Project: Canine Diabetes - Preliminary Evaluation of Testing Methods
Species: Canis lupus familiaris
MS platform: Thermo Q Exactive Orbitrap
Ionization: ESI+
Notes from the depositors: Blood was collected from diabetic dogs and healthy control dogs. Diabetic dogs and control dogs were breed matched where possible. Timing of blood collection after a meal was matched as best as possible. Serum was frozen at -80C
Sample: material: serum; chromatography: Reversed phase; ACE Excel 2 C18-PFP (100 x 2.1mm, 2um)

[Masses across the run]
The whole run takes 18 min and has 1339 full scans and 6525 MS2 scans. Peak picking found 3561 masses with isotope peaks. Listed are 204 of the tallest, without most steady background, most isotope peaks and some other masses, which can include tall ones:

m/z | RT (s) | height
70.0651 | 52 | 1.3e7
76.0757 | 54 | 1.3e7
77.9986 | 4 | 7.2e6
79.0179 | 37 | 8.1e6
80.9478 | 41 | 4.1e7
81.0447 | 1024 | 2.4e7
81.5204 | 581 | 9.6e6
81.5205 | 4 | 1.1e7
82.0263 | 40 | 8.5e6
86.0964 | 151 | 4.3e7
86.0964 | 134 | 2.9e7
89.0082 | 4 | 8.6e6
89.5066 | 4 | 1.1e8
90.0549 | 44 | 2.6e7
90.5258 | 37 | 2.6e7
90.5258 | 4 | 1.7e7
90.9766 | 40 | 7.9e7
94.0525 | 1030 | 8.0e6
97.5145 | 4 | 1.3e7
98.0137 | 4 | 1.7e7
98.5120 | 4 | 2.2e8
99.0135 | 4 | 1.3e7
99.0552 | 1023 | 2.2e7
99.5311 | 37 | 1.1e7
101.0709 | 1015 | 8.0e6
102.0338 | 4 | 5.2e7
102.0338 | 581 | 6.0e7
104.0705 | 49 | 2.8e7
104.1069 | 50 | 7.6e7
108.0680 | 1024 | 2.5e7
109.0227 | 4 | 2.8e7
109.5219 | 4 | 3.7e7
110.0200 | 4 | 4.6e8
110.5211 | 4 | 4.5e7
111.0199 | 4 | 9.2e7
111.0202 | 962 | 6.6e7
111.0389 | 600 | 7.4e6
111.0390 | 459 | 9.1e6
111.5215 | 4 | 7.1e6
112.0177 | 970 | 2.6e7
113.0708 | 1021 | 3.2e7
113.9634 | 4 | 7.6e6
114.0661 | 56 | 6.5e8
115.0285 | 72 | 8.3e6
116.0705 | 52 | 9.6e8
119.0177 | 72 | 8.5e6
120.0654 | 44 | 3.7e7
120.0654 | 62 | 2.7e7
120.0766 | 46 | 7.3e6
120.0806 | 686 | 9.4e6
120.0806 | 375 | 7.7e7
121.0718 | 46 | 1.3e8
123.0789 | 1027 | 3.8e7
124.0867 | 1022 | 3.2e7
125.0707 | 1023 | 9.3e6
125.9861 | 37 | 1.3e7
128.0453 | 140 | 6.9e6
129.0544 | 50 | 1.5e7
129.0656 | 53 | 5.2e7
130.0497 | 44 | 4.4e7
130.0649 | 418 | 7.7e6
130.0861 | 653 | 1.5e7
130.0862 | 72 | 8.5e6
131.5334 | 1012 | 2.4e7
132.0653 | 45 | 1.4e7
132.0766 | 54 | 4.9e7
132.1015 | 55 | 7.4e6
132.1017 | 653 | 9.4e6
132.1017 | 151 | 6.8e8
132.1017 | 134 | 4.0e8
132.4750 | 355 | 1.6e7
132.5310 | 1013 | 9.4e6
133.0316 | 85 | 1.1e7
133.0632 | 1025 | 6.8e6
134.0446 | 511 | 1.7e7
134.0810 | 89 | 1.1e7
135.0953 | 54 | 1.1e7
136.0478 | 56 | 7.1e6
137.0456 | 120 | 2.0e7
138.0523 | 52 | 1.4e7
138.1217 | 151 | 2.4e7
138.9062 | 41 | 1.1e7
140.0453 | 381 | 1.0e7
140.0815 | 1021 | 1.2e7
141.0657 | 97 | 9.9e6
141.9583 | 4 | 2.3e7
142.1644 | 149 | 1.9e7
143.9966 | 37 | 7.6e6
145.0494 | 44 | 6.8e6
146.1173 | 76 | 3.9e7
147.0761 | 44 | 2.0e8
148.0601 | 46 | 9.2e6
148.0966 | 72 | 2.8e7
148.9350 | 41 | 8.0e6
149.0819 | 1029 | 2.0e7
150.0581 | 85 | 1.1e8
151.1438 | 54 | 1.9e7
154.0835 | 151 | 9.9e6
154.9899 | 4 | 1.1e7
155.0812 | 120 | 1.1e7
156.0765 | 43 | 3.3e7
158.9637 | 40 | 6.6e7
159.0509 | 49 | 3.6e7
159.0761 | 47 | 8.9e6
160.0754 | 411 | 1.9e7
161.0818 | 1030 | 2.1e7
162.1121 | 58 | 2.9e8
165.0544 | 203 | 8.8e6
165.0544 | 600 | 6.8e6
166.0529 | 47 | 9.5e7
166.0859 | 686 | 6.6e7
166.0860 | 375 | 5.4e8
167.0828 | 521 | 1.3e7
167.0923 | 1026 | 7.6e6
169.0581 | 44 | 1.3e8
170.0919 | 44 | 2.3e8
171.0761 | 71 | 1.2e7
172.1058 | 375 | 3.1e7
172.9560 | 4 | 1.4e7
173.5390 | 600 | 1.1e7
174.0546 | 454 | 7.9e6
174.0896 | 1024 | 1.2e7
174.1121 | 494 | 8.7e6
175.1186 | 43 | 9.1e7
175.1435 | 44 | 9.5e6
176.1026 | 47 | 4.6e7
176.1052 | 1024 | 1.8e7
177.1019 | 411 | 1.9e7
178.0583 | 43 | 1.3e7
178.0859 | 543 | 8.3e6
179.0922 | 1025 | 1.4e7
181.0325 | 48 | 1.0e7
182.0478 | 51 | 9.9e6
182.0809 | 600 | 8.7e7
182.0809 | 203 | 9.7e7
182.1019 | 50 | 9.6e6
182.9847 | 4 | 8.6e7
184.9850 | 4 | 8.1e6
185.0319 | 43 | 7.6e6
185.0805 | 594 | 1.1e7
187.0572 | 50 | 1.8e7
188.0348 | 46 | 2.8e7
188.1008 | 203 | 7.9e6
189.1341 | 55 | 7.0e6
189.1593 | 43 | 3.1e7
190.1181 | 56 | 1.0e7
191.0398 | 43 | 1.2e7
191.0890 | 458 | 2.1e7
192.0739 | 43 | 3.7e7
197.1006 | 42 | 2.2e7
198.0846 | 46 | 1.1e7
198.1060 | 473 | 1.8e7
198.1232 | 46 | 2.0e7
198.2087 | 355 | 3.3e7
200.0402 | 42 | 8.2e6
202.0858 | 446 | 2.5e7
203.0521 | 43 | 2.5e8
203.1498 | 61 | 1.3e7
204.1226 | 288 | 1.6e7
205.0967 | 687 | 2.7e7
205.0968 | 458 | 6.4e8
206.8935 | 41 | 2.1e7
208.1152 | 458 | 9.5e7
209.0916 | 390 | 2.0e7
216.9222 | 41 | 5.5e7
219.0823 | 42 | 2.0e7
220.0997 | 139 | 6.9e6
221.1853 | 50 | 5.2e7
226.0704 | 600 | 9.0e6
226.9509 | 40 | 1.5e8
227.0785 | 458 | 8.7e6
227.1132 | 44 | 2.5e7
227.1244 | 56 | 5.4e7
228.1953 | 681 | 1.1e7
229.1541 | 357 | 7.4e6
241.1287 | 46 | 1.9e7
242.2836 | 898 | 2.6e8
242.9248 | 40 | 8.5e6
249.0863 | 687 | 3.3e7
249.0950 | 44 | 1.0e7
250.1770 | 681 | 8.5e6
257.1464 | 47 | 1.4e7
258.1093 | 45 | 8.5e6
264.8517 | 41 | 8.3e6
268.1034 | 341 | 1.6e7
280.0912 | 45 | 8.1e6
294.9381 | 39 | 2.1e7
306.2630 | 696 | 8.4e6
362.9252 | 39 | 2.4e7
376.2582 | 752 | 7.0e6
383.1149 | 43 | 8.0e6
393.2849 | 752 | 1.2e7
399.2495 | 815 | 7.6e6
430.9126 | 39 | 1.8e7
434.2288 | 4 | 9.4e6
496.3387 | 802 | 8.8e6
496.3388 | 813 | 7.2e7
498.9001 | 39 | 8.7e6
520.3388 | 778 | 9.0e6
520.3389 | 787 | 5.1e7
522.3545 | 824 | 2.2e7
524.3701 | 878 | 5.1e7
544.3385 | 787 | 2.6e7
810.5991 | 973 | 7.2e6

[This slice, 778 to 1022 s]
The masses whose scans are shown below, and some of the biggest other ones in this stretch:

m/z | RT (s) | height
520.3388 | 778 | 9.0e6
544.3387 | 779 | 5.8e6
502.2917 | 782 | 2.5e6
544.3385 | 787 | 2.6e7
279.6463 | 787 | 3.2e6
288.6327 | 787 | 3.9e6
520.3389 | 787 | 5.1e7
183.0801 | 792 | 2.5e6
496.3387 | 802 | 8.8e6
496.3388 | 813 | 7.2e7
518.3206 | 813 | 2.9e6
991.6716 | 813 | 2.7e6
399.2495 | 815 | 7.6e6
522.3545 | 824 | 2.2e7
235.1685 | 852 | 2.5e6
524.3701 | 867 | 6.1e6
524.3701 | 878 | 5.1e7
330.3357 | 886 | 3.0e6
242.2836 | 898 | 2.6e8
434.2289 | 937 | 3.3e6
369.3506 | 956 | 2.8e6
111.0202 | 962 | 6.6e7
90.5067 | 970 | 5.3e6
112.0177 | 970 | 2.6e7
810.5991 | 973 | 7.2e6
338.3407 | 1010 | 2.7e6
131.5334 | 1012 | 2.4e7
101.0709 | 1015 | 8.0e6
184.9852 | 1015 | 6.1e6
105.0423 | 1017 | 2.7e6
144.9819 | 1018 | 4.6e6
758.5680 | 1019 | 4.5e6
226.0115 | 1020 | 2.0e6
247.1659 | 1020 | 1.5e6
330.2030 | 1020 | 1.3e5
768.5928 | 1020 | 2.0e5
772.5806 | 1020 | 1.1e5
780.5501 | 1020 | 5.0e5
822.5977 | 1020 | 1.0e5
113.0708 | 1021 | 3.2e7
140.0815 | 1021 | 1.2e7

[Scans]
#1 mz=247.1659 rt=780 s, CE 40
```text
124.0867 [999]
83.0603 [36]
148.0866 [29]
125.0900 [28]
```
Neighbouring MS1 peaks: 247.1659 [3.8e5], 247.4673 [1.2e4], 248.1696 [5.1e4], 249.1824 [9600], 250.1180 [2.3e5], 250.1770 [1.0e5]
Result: Best ion formula, uncertain: C12H19N6+.

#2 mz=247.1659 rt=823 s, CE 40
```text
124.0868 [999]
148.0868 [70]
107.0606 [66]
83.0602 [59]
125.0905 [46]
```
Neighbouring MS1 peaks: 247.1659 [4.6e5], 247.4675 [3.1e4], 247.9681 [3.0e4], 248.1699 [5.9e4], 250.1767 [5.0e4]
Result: Fragment formulas: 148.0868 C8H10N3+, 124.0868 C6H10N3+, 107.0606 C6H7N2+. Best ion formula, uncertain: C12H19N6+.

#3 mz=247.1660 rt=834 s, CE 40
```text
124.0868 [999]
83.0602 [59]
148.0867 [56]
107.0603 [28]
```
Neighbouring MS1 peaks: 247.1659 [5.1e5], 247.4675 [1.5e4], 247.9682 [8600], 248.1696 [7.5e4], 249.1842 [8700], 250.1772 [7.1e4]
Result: Peaks explained: 148.0867 C8H10N3+, 124.0868 C6H10N3+, 83.0602 C4H7N2+. Best ion formula, uncertain: C12H19N6+.

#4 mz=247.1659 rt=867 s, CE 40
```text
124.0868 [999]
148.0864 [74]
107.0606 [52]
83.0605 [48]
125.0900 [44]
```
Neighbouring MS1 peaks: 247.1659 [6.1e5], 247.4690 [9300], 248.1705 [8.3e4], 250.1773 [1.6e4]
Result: Assigned product ions: 148.0864 C8H10N3+, 124.0868 C6H10N3+, 107.0606 C6H7N2+, 83.0605 C4H7N2+. Best ion formula, uncertain: C12H19N6+.

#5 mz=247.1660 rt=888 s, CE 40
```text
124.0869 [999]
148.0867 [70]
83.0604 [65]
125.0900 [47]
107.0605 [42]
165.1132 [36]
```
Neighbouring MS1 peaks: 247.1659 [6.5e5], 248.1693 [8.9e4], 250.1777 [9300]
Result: Assigned product ions: 148.0867 C8H10N3+, 124.0869 C6H10N3+. Best ion formula, uncertain: C12H19N6+.

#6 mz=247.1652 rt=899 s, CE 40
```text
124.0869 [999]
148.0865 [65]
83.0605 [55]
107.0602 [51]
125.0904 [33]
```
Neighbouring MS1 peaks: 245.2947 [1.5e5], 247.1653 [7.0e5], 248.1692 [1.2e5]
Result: Assigned ions: 148.0865 C8H10N3+, 124.0869 C6H10N3+. Best ion formula, uncertain: C12H19N6+.

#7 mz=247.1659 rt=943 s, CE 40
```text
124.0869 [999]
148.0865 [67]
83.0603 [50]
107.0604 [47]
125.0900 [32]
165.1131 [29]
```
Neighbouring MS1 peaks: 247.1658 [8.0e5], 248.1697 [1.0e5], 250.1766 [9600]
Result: Peaks explained: 148.0865 C8H10N3+, 124.0869 C6H10N3+, 107.0604 C6H7N2+, 83.0603 C4H7N2+. Best ion formula, uncertain: C12H19N6+.

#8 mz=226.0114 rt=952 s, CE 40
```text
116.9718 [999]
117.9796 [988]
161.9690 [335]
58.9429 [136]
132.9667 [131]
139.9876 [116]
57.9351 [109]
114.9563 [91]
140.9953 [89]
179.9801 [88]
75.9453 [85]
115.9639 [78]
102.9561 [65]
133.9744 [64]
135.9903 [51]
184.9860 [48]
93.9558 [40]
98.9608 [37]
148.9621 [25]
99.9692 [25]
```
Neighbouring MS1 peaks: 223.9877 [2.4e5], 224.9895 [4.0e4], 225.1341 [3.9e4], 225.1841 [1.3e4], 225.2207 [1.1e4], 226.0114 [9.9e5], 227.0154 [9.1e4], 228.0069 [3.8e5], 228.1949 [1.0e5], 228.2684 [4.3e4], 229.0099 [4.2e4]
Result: Reads as inorganic or metal-containing ion.

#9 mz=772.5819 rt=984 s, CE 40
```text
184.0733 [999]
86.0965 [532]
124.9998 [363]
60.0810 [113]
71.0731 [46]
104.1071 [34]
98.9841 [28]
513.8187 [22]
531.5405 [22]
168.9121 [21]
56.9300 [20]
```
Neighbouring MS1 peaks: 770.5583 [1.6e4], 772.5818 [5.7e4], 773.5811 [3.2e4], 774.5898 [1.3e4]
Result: Fragment formulas: 184.0733 C5H15NO4P+, 86.0965 C5H12N+. The ion is C43H83NO8P+. Class: Glycerophospholipids.

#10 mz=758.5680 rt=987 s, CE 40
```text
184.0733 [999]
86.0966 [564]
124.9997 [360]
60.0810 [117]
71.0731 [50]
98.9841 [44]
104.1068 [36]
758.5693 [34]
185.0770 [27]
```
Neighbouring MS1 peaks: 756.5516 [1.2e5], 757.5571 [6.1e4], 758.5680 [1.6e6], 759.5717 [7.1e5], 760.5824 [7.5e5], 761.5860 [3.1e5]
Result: Fragments: 184.0733 C5H15NO4P+, 124.9997 C2H6O4P+, 86.0966 C5H12N+. Fragments are those of a phosphatidylcholine. Mass fits PC 34:2, C42H80NO8P, as [M+H]+. Only the total of carbons and double bonds is known.

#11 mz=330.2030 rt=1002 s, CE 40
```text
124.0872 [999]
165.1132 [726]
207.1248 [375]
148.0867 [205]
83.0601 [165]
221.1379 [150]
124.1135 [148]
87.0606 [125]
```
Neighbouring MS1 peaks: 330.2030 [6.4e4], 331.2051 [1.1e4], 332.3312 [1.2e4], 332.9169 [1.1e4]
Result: Best ion formula, uncertain: C16H24N7O+. Another ion of the same compound would help confirm this.

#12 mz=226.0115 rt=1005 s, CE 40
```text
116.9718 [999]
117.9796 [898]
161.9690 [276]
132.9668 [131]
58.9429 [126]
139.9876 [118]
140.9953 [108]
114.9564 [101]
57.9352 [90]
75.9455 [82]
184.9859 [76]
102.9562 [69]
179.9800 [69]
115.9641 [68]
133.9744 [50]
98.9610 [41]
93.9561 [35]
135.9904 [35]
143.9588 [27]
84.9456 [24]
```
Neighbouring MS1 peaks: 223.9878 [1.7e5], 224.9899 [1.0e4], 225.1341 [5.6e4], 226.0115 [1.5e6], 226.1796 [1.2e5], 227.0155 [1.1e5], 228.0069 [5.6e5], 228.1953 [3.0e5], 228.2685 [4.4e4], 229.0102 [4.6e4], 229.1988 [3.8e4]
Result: Reads as inorganic or metal-containing ion.

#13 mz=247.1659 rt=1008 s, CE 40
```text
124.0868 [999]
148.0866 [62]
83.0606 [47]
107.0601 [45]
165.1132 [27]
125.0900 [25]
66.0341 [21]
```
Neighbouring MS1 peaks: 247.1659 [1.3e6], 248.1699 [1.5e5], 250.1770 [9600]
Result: Fragments: 148.0866 C8H10N3+, 124.0868 C6H10N3+, 107.0601 C6H7N2+, 83.0606 C4H7N2+. Best ion formula, uncertain: C12H19N6+.

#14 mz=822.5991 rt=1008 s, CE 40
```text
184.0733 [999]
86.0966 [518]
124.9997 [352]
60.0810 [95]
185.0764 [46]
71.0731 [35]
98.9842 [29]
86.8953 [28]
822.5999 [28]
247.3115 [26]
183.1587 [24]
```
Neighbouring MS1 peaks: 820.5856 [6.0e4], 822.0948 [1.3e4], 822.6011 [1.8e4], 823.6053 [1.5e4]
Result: Assigned ions: 184.0733 C5H15NO4P+, 124.9997 C2H6O4P+, 86.0966 C5H12N+. The ion is C47H85NO8P+. Class: Glycerophospholipids.

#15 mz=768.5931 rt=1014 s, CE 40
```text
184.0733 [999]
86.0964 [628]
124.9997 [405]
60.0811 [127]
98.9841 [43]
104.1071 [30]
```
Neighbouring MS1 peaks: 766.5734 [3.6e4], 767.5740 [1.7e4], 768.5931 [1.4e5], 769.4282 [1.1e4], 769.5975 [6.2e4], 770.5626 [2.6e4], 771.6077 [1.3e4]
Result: No confident formula. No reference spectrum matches.

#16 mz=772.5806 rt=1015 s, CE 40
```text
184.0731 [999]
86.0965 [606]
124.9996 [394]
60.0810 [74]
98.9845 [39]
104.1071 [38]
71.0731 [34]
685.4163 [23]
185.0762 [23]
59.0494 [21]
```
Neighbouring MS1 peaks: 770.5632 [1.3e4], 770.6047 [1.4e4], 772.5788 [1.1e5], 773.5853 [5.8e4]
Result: Fragments: 184.0731 C5H15NO4P+, 124.9996 C2H6O4P+, 86.0965 C5H12N+, 60.0810 C3H10N+. The ion is C43H83NO8P+. Class: Glycerophospholipids.

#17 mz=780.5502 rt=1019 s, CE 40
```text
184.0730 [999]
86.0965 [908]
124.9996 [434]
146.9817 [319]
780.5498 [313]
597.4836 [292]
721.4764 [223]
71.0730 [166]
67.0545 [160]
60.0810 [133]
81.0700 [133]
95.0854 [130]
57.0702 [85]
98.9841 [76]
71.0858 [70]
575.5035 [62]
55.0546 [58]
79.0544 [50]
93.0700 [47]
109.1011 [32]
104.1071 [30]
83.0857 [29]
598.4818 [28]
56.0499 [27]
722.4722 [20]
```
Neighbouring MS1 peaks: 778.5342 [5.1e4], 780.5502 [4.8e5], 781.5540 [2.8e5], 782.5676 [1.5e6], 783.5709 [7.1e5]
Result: This mass peaks at the same time as that of scan 10, and the two masses fit one molecule, C42H80NO8P, as [M+H]+ there and [M+Na]+ here. The ion is then C42H80NNaO8P+.

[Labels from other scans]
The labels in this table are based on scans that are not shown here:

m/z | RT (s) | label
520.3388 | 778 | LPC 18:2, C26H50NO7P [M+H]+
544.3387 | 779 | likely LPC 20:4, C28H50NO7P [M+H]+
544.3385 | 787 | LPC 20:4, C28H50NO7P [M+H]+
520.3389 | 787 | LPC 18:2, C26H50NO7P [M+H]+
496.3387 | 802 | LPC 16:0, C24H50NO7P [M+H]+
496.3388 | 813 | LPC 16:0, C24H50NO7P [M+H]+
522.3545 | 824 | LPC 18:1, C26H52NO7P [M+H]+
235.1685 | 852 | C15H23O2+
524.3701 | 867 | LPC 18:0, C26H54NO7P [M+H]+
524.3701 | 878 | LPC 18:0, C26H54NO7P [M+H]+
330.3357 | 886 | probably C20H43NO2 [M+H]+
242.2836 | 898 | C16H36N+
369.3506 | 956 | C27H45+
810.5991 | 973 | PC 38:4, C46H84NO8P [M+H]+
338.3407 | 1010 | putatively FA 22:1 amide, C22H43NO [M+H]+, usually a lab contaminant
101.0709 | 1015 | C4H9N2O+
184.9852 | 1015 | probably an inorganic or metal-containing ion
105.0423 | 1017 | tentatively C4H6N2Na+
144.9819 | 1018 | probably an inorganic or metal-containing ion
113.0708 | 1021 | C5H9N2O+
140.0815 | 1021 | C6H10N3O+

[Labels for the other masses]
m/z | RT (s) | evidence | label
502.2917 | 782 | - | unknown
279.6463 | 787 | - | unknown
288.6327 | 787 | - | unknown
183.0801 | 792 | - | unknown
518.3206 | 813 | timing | probably [M+Na]+ of the molecule that gives 496.3388 (LPC 16:0)
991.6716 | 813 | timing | probably [2M+H]+ of the molecule that gives 496.3388 (LPC 16:0)
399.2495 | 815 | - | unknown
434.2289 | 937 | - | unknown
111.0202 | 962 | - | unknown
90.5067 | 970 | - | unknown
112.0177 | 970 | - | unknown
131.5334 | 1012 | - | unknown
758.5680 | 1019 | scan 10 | PC 34:2, C42H80NO8P [M+H]+
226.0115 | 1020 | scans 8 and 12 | probably an inorganic or metal-containing ion
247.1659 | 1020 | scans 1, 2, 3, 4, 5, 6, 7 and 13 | tentatively C12H19N6+
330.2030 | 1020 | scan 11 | tentatively C16H24N7O+
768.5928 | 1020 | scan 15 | unknown
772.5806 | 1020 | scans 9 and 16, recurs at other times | C43H83NO8P+ (perhaps background, or a peak's tail)
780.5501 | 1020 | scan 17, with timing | probably [M+Na]+ of the molecule that gives 758.5680 (PC 34:2)
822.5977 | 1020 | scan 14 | C47H85NO8P+

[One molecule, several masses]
- At 813 s, 3 masses probably come from one molecule, LPC 16:0 (C24H50NO7P): 496.3388 [M+H]+, 518.3206 [M+Na]+ and 991.6716 [2M+H]+.
- At 1019 s, 2 masses probably come from one molecule, PC 34:2 (C42H80NO8P): 758.5680 [M+H]+ and 780.5501 [M+Na]+.